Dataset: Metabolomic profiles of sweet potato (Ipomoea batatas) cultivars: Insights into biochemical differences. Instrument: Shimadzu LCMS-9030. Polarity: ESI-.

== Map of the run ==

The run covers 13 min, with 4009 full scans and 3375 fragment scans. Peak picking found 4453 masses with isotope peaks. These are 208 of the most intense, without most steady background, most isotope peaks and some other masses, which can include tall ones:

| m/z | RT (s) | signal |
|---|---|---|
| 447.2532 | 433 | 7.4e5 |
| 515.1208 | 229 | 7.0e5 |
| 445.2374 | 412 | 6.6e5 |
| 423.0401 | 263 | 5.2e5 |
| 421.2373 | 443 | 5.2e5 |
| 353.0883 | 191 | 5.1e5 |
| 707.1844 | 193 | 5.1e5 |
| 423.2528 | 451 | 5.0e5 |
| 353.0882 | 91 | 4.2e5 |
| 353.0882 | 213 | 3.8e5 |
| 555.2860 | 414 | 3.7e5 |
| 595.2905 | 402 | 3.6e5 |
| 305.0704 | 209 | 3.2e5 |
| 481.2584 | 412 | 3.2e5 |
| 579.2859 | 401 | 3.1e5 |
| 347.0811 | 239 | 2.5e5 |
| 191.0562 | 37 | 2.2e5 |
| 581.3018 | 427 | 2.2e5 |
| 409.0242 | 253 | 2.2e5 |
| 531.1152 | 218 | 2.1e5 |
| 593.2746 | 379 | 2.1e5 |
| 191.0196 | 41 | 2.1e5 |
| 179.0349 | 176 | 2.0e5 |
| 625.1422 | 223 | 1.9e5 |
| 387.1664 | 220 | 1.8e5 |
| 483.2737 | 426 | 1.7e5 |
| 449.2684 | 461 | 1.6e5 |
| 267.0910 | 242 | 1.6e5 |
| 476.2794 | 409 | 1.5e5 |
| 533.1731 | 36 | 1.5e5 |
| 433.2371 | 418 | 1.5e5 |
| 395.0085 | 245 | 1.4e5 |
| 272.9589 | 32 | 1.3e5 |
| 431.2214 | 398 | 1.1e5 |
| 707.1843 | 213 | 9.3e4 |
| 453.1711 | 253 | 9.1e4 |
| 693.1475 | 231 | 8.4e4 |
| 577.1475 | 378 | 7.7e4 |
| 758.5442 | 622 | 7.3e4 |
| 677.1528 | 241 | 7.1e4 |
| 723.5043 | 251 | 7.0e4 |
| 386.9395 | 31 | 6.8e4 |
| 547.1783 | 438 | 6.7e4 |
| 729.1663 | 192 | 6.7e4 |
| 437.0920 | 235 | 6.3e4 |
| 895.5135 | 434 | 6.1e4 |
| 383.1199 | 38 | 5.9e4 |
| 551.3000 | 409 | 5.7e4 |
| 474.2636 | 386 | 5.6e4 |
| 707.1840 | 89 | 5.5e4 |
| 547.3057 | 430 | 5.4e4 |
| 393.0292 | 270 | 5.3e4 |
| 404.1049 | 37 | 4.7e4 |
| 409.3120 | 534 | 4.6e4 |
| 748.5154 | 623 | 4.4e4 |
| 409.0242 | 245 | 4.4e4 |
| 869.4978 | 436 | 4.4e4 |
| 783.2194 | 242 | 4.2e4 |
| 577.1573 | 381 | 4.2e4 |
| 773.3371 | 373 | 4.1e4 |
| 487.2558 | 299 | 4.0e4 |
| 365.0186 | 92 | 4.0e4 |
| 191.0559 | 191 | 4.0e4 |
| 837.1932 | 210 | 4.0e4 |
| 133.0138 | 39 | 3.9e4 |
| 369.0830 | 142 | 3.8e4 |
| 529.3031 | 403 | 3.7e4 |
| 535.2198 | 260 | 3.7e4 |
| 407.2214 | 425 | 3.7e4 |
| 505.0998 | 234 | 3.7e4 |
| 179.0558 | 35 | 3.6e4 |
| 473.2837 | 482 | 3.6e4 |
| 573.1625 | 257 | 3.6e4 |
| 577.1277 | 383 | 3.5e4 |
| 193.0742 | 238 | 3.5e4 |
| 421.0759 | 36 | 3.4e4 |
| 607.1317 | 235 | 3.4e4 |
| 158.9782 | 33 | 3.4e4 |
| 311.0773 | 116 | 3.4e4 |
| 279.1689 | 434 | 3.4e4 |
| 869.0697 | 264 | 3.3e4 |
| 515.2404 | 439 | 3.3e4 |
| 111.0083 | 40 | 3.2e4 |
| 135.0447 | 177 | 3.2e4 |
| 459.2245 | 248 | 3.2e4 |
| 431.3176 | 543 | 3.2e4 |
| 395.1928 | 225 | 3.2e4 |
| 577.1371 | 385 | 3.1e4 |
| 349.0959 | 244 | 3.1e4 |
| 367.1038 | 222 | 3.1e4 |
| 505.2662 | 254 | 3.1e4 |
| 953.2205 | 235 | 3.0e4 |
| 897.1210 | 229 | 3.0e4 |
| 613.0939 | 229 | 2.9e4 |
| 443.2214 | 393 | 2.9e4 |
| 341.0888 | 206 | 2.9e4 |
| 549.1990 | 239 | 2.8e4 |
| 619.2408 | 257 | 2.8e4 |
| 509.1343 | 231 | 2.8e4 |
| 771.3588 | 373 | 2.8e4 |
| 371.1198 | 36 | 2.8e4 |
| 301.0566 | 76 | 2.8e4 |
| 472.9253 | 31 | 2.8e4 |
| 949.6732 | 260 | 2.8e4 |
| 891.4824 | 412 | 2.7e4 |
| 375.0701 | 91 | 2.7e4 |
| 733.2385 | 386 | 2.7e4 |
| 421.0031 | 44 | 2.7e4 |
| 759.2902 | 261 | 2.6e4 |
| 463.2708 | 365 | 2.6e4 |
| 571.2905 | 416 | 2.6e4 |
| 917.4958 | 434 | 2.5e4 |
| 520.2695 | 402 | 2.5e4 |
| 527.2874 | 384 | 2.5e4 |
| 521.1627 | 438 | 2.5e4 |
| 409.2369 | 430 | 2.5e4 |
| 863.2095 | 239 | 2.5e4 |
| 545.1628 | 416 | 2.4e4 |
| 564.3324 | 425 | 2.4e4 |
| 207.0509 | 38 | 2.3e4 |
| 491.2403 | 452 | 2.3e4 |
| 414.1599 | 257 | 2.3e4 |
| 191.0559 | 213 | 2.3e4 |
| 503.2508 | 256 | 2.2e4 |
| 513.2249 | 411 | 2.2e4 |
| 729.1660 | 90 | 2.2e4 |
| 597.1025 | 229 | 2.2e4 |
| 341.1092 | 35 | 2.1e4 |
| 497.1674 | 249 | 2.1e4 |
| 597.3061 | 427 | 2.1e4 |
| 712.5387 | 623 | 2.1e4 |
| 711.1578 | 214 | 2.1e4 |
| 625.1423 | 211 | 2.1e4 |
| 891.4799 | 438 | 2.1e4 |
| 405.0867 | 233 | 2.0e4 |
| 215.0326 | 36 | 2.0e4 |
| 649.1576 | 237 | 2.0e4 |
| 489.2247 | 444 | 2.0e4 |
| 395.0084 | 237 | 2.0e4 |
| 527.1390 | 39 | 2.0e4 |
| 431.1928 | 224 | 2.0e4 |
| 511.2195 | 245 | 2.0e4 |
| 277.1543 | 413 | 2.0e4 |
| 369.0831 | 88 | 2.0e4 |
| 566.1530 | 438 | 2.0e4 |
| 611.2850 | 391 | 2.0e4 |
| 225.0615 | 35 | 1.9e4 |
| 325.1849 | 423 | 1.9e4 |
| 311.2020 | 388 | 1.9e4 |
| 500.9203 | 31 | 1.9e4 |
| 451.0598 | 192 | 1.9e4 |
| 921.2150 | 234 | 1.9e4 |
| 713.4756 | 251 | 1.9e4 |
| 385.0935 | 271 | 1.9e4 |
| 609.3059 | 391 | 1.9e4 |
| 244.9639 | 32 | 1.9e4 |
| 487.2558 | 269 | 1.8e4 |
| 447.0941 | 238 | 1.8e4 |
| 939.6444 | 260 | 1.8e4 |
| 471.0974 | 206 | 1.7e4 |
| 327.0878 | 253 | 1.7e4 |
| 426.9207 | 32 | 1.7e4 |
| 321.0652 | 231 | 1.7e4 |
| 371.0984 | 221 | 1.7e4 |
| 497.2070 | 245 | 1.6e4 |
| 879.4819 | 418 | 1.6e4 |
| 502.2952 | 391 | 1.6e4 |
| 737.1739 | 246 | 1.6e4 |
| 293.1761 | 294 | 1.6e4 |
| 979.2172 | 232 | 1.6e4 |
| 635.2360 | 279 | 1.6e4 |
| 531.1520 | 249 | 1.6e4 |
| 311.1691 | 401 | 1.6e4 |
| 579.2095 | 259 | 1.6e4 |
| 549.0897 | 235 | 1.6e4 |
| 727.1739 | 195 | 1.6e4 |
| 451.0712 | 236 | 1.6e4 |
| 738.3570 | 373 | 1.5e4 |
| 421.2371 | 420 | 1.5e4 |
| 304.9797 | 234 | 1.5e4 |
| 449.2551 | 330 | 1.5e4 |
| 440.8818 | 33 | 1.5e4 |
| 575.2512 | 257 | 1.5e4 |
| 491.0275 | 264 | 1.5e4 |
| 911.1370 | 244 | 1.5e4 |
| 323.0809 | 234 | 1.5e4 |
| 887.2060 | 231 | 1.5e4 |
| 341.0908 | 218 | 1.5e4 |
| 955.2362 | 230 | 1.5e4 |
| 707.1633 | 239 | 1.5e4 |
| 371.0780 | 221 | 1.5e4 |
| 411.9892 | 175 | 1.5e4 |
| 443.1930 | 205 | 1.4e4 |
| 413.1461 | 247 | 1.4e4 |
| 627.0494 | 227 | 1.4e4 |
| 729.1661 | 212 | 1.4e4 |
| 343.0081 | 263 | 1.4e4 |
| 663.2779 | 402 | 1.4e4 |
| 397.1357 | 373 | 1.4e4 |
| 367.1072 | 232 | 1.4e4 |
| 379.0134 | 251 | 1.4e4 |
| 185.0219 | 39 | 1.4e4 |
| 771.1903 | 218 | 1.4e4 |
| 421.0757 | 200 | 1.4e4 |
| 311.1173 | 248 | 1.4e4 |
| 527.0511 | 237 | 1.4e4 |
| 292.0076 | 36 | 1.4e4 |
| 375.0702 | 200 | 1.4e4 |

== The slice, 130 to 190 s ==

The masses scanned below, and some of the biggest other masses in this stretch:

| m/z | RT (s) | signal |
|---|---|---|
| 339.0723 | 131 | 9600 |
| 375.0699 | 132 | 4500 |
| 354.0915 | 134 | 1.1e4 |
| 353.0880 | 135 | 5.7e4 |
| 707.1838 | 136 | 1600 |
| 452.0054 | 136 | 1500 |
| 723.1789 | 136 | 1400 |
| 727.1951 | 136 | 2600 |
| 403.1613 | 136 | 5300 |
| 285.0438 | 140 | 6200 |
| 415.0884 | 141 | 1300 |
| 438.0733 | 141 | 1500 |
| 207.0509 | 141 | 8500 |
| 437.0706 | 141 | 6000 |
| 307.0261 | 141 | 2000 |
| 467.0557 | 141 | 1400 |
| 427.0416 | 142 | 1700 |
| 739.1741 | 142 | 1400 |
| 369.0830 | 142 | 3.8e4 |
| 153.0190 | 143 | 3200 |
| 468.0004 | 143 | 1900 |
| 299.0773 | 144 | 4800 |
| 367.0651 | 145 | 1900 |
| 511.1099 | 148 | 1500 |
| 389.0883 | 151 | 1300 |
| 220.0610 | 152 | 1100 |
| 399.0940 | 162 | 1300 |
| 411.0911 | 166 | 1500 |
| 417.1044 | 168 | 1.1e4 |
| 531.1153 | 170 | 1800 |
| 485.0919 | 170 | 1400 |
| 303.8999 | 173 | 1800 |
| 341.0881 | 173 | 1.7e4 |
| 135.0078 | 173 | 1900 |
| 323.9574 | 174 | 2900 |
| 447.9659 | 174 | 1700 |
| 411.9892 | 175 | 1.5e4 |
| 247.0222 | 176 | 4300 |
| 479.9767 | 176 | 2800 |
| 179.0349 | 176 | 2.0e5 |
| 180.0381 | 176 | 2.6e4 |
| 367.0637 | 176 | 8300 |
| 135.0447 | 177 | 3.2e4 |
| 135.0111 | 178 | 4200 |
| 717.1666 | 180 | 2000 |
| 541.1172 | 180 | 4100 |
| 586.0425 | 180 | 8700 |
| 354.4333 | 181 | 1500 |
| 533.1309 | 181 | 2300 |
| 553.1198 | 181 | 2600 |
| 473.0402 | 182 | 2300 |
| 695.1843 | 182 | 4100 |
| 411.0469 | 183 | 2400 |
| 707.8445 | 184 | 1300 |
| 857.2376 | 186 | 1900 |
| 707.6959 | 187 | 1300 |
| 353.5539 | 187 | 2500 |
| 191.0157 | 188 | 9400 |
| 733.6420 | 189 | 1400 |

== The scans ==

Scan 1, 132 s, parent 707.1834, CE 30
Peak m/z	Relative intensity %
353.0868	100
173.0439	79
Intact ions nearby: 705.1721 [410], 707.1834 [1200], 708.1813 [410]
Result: Ion formula C32H35O18-; adduct and structure open. Confidence 0.90.
Fragment ions: 353.0868 C16H17O9-

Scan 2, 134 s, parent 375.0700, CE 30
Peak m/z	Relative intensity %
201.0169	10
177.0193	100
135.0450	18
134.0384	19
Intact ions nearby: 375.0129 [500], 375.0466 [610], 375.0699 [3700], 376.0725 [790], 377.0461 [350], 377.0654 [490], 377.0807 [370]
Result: Tentatively Cryptochlorogenic acid, O=C(C=Cc1ccc(O)c(O)c1)OC1C(O)CC(O)(C(=O)O)CC1O (C16H18O9, [M+Na-2H]-). Confidence 0.54. Likely class: Organooxygen compounds. This ion alone may not settle the call.
Fragment ions: 135.0450 C8H7O2-; 177.0193 C9H5O4-; 201.0169 C9H6NaO4-

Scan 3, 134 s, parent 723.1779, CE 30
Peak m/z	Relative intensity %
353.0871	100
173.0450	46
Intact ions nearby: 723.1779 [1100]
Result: Likely formula C31H34O17 ([M+HCOO]-, ion C32H35O19-). Confidence 0.79.
Fragment ions: 173.0450 C7H9O5-; 353.0871 C16H17O9-

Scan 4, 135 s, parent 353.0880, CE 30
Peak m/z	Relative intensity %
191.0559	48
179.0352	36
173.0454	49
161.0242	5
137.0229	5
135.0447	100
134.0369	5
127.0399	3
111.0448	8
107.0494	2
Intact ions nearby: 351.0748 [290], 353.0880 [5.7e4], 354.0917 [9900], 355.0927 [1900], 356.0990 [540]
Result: Ion formula C16H17O9-; adduct and structure open. Confidence 1.00.
Fragment ions: 111.0448 C6H7O2-; 135.0447 C8H7O2-; 161.0242 C9H5O3-; 173.0454 C7H9O5-; 179.0352 C9H7O4-; 191.0559 C7H11O6-

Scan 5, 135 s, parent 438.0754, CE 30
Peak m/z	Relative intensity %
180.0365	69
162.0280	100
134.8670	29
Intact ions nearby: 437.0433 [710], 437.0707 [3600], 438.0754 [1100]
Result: Ion formula probably C19H17N3NaO6S-. This ion alone may not settle the call. Confidence 0.59.
Fragment ions: 162.0280 C5H5N3NaO2-; 180.0365 C8H8N2OS-•

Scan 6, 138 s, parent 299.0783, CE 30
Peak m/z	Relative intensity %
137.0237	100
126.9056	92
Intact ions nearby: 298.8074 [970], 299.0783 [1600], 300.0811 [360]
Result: Likely formula C13H16O8 ([M-H]-, ion C13H15O8-). This scan alone may not settle the call. Confidence 0.76.
Fragment ions: 137.0237 C7H5O3-
Structure candidates for C13H16O8 [M-H]-, most likely first: glucosyl salicylate, O=C(OC1OC(CO)C(O)C(O)C1O)c1ccccc1O (10%); O=C(O)c1cccc(OC2OC(CO)C(O)C(O)C2O)c1 (3%); 1-(4-Hydroxybenzoyl)glucose, O=C(OC1OC(CO)C(O)C(O)C1O)c1ccc(O)cc1 (3%); none of these (84%)

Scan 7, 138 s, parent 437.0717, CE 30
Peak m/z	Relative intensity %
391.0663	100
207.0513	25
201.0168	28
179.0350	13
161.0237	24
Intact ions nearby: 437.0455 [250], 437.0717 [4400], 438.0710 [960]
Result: Ion formula C17H18NaO12-; adduct and structure open. This ion alone may not settle the call.

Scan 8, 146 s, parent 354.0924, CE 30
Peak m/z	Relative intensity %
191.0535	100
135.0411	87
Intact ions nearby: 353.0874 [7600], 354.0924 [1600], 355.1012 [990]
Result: Ion formula C16H17O9-; adduct and structure open. What was isolated is the M+1 isotope of that ion.

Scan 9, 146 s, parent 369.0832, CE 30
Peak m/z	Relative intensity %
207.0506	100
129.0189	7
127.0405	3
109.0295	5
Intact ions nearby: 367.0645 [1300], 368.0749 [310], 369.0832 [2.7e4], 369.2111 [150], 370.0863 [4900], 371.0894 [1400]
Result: Likely formula C16H18O10 ([M-H]-, ion C16H17O10-). Confidence 1.00.
Fragment ions: 109.0295 C6H5O2-; 129.0189 C5H5O4-; 207.0506 C7H11O7-
Structure candidates for C16H18O10 [M-H]-, most likely first: O=C(C=Cc1ccc(O)c(O)c1)OC1CC(O)(C(=O)O)C(O)C(O)C1O (13%); O=C(C=Cc1ccc(O)c(O)c1)OC1C(O)C(O)CC(O)(C(=O)O)C1O (in silico) (6%); none of these (81%)

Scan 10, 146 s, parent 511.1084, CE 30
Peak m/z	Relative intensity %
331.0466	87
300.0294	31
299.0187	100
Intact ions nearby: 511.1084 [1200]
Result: Ion formula probably C22H23O14-. This ion alone may not settle the call. Confidence 0.86.
Fragment ions: 331.0466 C16H11O8-

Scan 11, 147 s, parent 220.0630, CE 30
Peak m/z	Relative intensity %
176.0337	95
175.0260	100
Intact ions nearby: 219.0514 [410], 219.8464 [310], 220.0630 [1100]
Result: Ion formula probably C11H10NO4-. This scan alone may not settle the call.

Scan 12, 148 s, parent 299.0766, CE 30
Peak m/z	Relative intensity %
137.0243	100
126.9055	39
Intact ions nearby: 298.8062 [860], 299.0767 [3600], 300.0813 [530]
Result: Likely formula C13H16O8 ([M-H]-, ion C13H15O8-). This scan alone may not settle the call. Confidence 0.74.
Fragment ions: 137.0243 C7H5O3-
Structure candidates for C13H16O8 [M-H]-, most likely first: glucosyl salicylate, O=C(OC1OC(CO)C(O)C(O)C1O)c1ccccc1O (10%); O=C(O)c1cccc(OC2OC(CO)C(O)C(O)C2O)c1 (3%); 1-(4-Hydroxybenzoyl)glucose, O=C(OC1OC(CO)C(O)C(O)C1O)c1ccc(O)cc1 (3%); none of these (84%)

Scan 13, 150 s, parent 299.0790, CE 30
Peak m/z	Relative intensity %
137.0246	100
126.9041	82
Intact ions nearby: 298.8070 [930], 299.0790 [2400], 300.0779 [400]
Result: Likely formula C13H16O8 ([M-H]-, ion C13H15O8-). This scan alone may not settle the call. Confidence 0.86.
Fragment ions: 137.0246 C7H5O3-

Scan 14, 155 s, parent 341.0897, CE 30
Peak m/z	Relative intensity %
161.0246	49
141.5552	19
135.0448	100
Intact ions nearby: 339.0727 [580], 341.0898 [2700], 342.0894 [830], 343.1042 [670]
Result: Likely formula C15H18O9 ([M-H]-, ion C15H17O9-). Confidence 0.86. Likely class: Cinnamic acids and derivatives.
Fragment ions: 135.0448 C8H7O2-; 161.0246 C9H5O3-
Structure candidates for C15H18O9 [M-H]-, most likely first: Caffeic acid hexoside, O=C(C=Cc1ccc(O)c(O)c1)OC1OC(CO)C(O)C(O)C1O (11%); O=CC(OC(=O)C=Cc1ccc(O)c(O)c1)C(O)C(O)C(O)CO (4%); none of these (85%)

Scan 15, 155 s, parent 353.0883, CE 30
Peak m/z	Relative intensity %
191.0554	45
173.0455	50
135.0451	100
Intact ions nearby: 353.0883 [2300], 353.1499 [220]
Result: [M-H]- of C16H18O9: Chlorogenic Acid, O=C(C=Cc1ccc(O)c(O)c1)OC1CC(O)(C(=O)O)CC(O)C1O, or an isomer much like it. Confidence 0.94.
Fragment ions: 135.0451 C8H7O2-; 173.0455 C7H9O5-; 191.0554 C7H11O6-
Structure candidates for C16H18O9 [M-H]-, most likely first: Chlorogenic Acid, O=C(C=Cc1ccc(O)c(O)c1)OC1CC(O)(C(=O)O)CC(O)C1O (46%); Cryptochlorogenic acid, O=C(C=Cc1ccc(O)c(O)c1)OC1C(O)CC(O)(C(=O)O)CC1O (12%); none of these (42%)

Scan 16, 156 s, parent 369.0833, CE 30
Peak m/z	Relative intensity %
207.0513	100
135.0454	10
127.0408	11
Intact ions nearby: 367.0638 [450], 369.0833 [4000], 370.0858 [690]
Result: Likely formula C16H18O10 ([M-H]-, ion C16H17O10-). Confidence 0.99.
Fragment ions: 127.0408 C6H7O3-; 135.0454 C8H7O2-; 207.0513 C7H11O7-
Structure candidates for C16H18O10 [M-H]-, most likely first: O=C(C=Cc1ccc(O)c(O)c1)OC1CC(O)(C(=O)O)C(O)C(O)C1O (13%); O=C(C=Cc1ccc(O)c(O)c1)OC1C(O)C(O)CC(O)(C(=O)O)C1O (in silico) (6%); none of these (81%)

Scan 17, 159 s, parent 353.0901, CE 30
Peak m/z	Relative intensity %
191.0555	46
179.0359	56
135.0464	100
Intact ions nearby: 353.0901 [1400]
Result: Ion formula C16H17O9-; adduct and structure open. This scan alone may not settle the call.

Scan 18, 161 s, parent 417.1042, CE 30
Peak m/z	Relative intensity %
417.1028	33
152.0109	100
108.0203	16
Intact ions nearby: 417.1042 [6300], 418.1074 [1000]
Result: Tentatively O=C(O)c1cc(OC2OCC(O)C(O)C2OC2OCC(O)(CO)C2O)ccc1O or a related isomer (C17H22O12, [M-H]-). Confidence 0.52. Likely class: Organooxygen compounds.
Fragment ions: 152.0109 C7H4O4-•; 417.1028 C17H21O12- (precursor)
Structure candidates for C17H22O12 [M-H]-, most likely first: O=C(O)c1cc(OC2OCC(O)C(O)C2OC2OCC(O)(CO)C2O)ccc1O (30%); none of these (70%)

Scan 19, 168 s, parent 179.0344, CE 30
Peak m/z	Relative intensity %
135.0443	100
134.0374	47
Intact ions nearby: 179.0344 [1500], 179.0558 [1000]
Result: [M-H]- of C9H8O4, probably Caffeic acid, O=C(O)C=Cc1ccc(O)c(O)c1. Confidence 0.73.
Fragment ions: 134.0374 C8H6O2-•; 135.0443 C8H7O2- loss of CO2
Structure candidates for C9H8O4 [M-H]-, most likely first: Caffeic acid, O=C(O)C=Cc1ccc(O)c(O)c1 (73%); none of these (27%)

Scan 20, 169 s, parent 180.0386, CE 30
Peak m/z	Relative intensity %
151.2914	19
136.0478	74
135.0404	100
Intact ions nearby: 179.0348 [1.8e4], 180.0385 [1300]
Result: Ion formula probably C9H7O4-. What was isolated is the M+1 isotope of that ion.

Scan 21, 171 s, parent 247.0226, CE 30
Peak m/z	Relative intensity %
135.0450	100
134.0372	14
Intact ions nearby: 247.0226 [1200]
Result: Elutes with scan 19, and the two masses fit one molecule, C9H8O4, as [M-H]- there and [M-H+HCOONa]- here. The ion is then C10H8NaO6-.
Fragment ions: 134.0372 C8H6O2-•; 135.0450 C8H7O2-

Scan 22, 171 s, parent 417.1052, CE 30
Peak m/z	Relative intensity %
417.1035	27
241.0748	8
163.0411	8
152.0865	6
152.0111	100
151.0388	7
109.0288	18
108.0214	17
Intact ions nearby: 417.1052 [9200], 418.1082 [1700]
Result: Tentatively O=C(O)c1cc(OC2OCC(O)C(O)C2OC2OCC(O)(CO)C2O)ccc1O or a related isomer (C17H22O12, [M-H]-). Confidence 0.52. Likely class: Organooxygen compounds.
Fragment ions: 108.0214 C6H4O2-•; 109.0288 C6H5O2-; 152.0111 C7H4O4-•; 417.1035 C17H21O12- (precursor)
Structure candidates for C17H22O12 [M-H]-, most likely first: O=C(O)c1cc(OC2OCC(O)C(O)C2OC2OCC(O)(CO)C2O)ccc1O (30%); none of these (70%)

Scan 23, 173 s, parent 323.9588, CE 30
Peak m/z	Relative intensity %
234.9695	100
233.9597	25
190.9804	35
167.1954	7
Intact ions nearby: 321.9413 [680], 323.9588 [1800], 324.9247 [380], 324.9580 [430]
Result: Reads as inorganic or metal-containing ion. Confidence 0.80.

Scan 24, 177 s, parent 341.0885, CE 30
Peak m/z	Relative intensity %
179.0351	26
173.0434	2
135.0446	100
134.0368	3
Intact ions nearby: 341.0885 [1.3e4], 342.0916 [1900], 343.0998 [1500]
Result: Likely formula C15H18O9 ([M-H]-, ion C15H17O9-). Confidence 0.99. Likely class: Organooxygen compounds.
Fragment ions: 135.0446 C8H7O2-; 179.0351 C9H7O4-
Structure candidates for C15H18O9 [M-H]-, most likely first: Glucocaffeic acid, O=C(O)C=Cc1ccc(OC2OC(CO)C(O)C(O)C2O)c(O)c1 (10%); Caffeic acid hexoside, O=C(C=Cc1ccc(O)c(O)c1)OC1OC(CO)C(O)C(O)C1O (10%); Caffeic acid 3-glucoside, O=C(O)C=Cc1ccc(O)c(OC2OC(CO)C(O)C(O)C2O)c1 (6%); none of these (74%)

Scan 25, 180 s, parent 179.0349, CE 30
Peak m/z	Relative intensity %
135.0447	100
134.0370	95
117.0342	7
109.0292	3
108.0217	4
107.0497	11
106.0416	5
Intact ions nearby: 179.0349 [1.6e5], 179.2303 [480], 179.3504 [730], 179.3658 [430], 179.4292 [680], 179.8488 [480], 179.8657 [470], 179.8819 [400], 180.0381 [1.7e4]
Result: [M-H]-, C9H8O4, O=C(O)C=Cc1ccc(O)c(O)c1, Caffeic acid [level 2]. Compound class: Phenylpropanoids and polyketides / Cinnamic acids and derivatives.
Fragment ions: 107.0497 C7H7O- loss of C2O3; 109.0292 C6H5O2- loss of C3H2O2; 117.0342 C8H5O- loss of CH2O3; 134.0370 C8H6O2-•; 135.0447 C8H7O2- loss of CO2

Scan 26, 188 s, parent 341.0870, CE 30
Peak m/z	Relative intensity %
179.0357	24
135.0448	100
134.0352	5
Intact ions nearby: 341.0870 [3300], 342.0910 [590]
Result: Likely formula C15H18O9 ([M-H]-, ion C15H17O9-). Confidence 0.99. Likely class: Organooxygen compounds.
Fragment ions: 135.0448 C8H7O2-; 179.0357 C9H7O4-
Structure candidates for C15H18O9 [M-H]-, most likely first: Glucocaffeic acid, O=C(O)C=Cc1ccc(OC2OC(CO)C(O)C(O)C2O)c(O)c1 (10%); Caffeic acid hexoside, O=C(C=Cc1ccc(O)c(O)c1)OC1OC(CO)C(O)C(O)C1O (10%); Caffeic acid 3-glucoside, O=C(O)C=Cc1ccc(O)c(OC2OC(CO)C(O)C(O)C2O)c1 (6%); none of these (74%)

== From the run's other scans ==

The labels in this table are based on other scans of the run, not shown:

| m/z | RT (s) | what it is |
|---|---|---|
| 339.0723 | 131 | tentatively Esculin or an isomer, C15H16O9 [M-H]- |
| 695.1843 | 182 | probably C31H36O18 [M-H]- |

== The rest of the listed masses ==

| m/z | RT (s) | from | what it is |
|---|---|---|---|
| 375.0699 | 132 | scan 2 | tentatively Cryptochlorogenic acid, C16H18O9 [M+Na-2H]- |
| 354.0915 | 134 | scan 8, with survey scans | probably an isotope peak of 353.0880 |
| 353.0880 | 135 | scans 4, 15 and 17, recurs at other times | Chlorogenic Acid or an isomer, C16H18O9 [M-H]- (perhaps background, or a peak's tail) |
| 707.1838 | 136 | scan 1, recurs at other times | C32H35O18- (perhaps background, or a peak's tail) |
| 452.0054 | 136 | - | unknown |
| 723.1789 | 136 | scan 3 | probably C31H34O17 [M+HCOO]- |
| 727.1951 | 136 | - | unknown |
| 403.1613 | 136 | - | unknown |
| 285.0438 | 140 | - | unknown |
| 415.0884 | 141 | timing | probably [M+HCOO]- of the molecule that gives 369.0830 (C16H18O10) |
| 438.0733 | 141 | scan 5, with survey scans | probably an isotope peak of 437.0706, and not the ion that its scan alone suggests |
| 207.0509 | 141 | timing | probably an in-source fragment of the molecule that gives 369.0830 (C16H18O10) |
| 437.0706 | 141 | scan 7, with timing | probably [M-H+HCOONa]- of the molecule that gives 369.0830 (C16H18O10) |
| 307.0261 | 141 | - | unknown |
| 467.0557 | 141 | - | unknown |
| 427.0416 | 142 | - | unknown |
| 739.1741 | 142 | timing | probably [2M-H]- of the molecule that gives 369.0830 (C16H18O10) |
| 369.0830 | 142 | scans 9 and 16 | probably C16H18O10 [M-H]- |
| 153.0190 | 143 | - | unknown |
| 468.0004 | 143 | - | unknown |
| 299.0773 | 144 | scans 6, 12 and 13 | probably C13H16O8 [M-H]- |
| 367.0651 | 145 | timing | probably [M-H+HCOONa]- of the molecule that gives 299.0773 (C13H16O8) |
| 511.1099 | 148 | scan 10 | tentatively C22H23O14- |
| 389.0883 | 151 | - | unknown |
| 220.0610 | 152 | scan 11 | tentatively C11H10NO4- |
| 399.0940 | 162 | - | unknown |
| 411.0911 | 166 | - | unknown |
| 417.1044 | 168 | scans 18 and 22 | tentatively O=C(O)c1cc(OC2OCC(O)C(O)C2OC2OCC(O)(CO)C2O)ccc1O or an isomer, C17H22O12 [M-H]- |
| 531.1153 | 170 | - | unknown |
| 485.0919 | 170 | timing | probably [M-H+HCOONa]- of the molecule that gives 417.1044 (C17H22O12) |
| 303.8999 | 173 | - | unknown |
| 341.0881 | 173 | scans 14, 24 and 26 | probably C15H18O9 [M-H]- |
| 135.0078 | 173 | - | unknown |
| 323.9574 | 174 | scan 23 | probably an inorganic or metal-containing ion |
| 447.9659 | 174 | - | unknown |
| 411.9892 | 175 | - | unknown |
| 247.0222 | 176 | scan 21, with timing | probably [M-H+HCOONa]- of the molecule that gives 179.0349 (likely Caffeic acid) |
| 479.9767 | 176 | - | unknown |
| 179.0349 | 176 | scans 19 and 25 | likely Caffeic acid, C9H8O4 [M-H]- |
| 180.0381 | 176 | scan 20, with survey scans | probably an isotope peak of 179.0349 |
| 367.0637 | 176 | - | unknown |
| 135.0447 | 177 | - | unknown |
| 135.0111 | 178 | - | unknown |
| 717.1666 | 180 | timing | probably [M+Na-2H]- of the molecule that gives 695.1843 (C31H36O18) |
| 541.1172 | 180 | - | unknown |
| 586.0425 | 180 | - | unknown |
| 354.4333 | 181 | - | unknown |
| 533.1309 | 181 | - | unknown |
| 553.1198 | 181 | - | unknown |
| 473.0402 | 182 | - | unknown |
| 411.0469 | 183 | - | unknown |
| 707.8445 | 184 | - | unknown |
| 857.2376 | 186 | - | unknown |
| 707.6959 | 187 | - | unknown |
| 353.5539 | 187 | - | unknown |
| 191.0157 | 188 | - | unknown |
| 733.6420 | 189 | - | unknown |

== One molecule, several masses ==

- At 142 s, 5 masses probably come from one molecule, C16H18O10: 369.0830 [M-H]-, 415.0884 [M+HCOO]-, 437.0706 [M-H+HCOONa]-, 739.1741 [2M-H]- and 207.0509 fragment.
- At 144 s, 2 masses probably come from one molecule, C13H16O8: 299.0773 [M-H]- and 367.0651 [M-H+HCOONa]-.
- At 168 s, 2 masses probably come from one molecule, tentatively O=C(O)c1cc(OC2OCC(O)C(O)C2OC2OCC(O)(CO)C2O)ccc1O or an isomer (C17H22O12): 417.1044 [M-H]- and 485.0919 [M-H+HCOONa]-.
- At 176 s, 2 masses probably come from one molecule, likely Caffeic acid (C9H8O4): 179.0349 [M-H]- and 247.0222 [M-H+HCOONa]-.
- At 182 s, 2 masses probably come from one molecule, C31H36O18: 695.1843 [M-H]- and 717.1666 [M+Na-2H]-.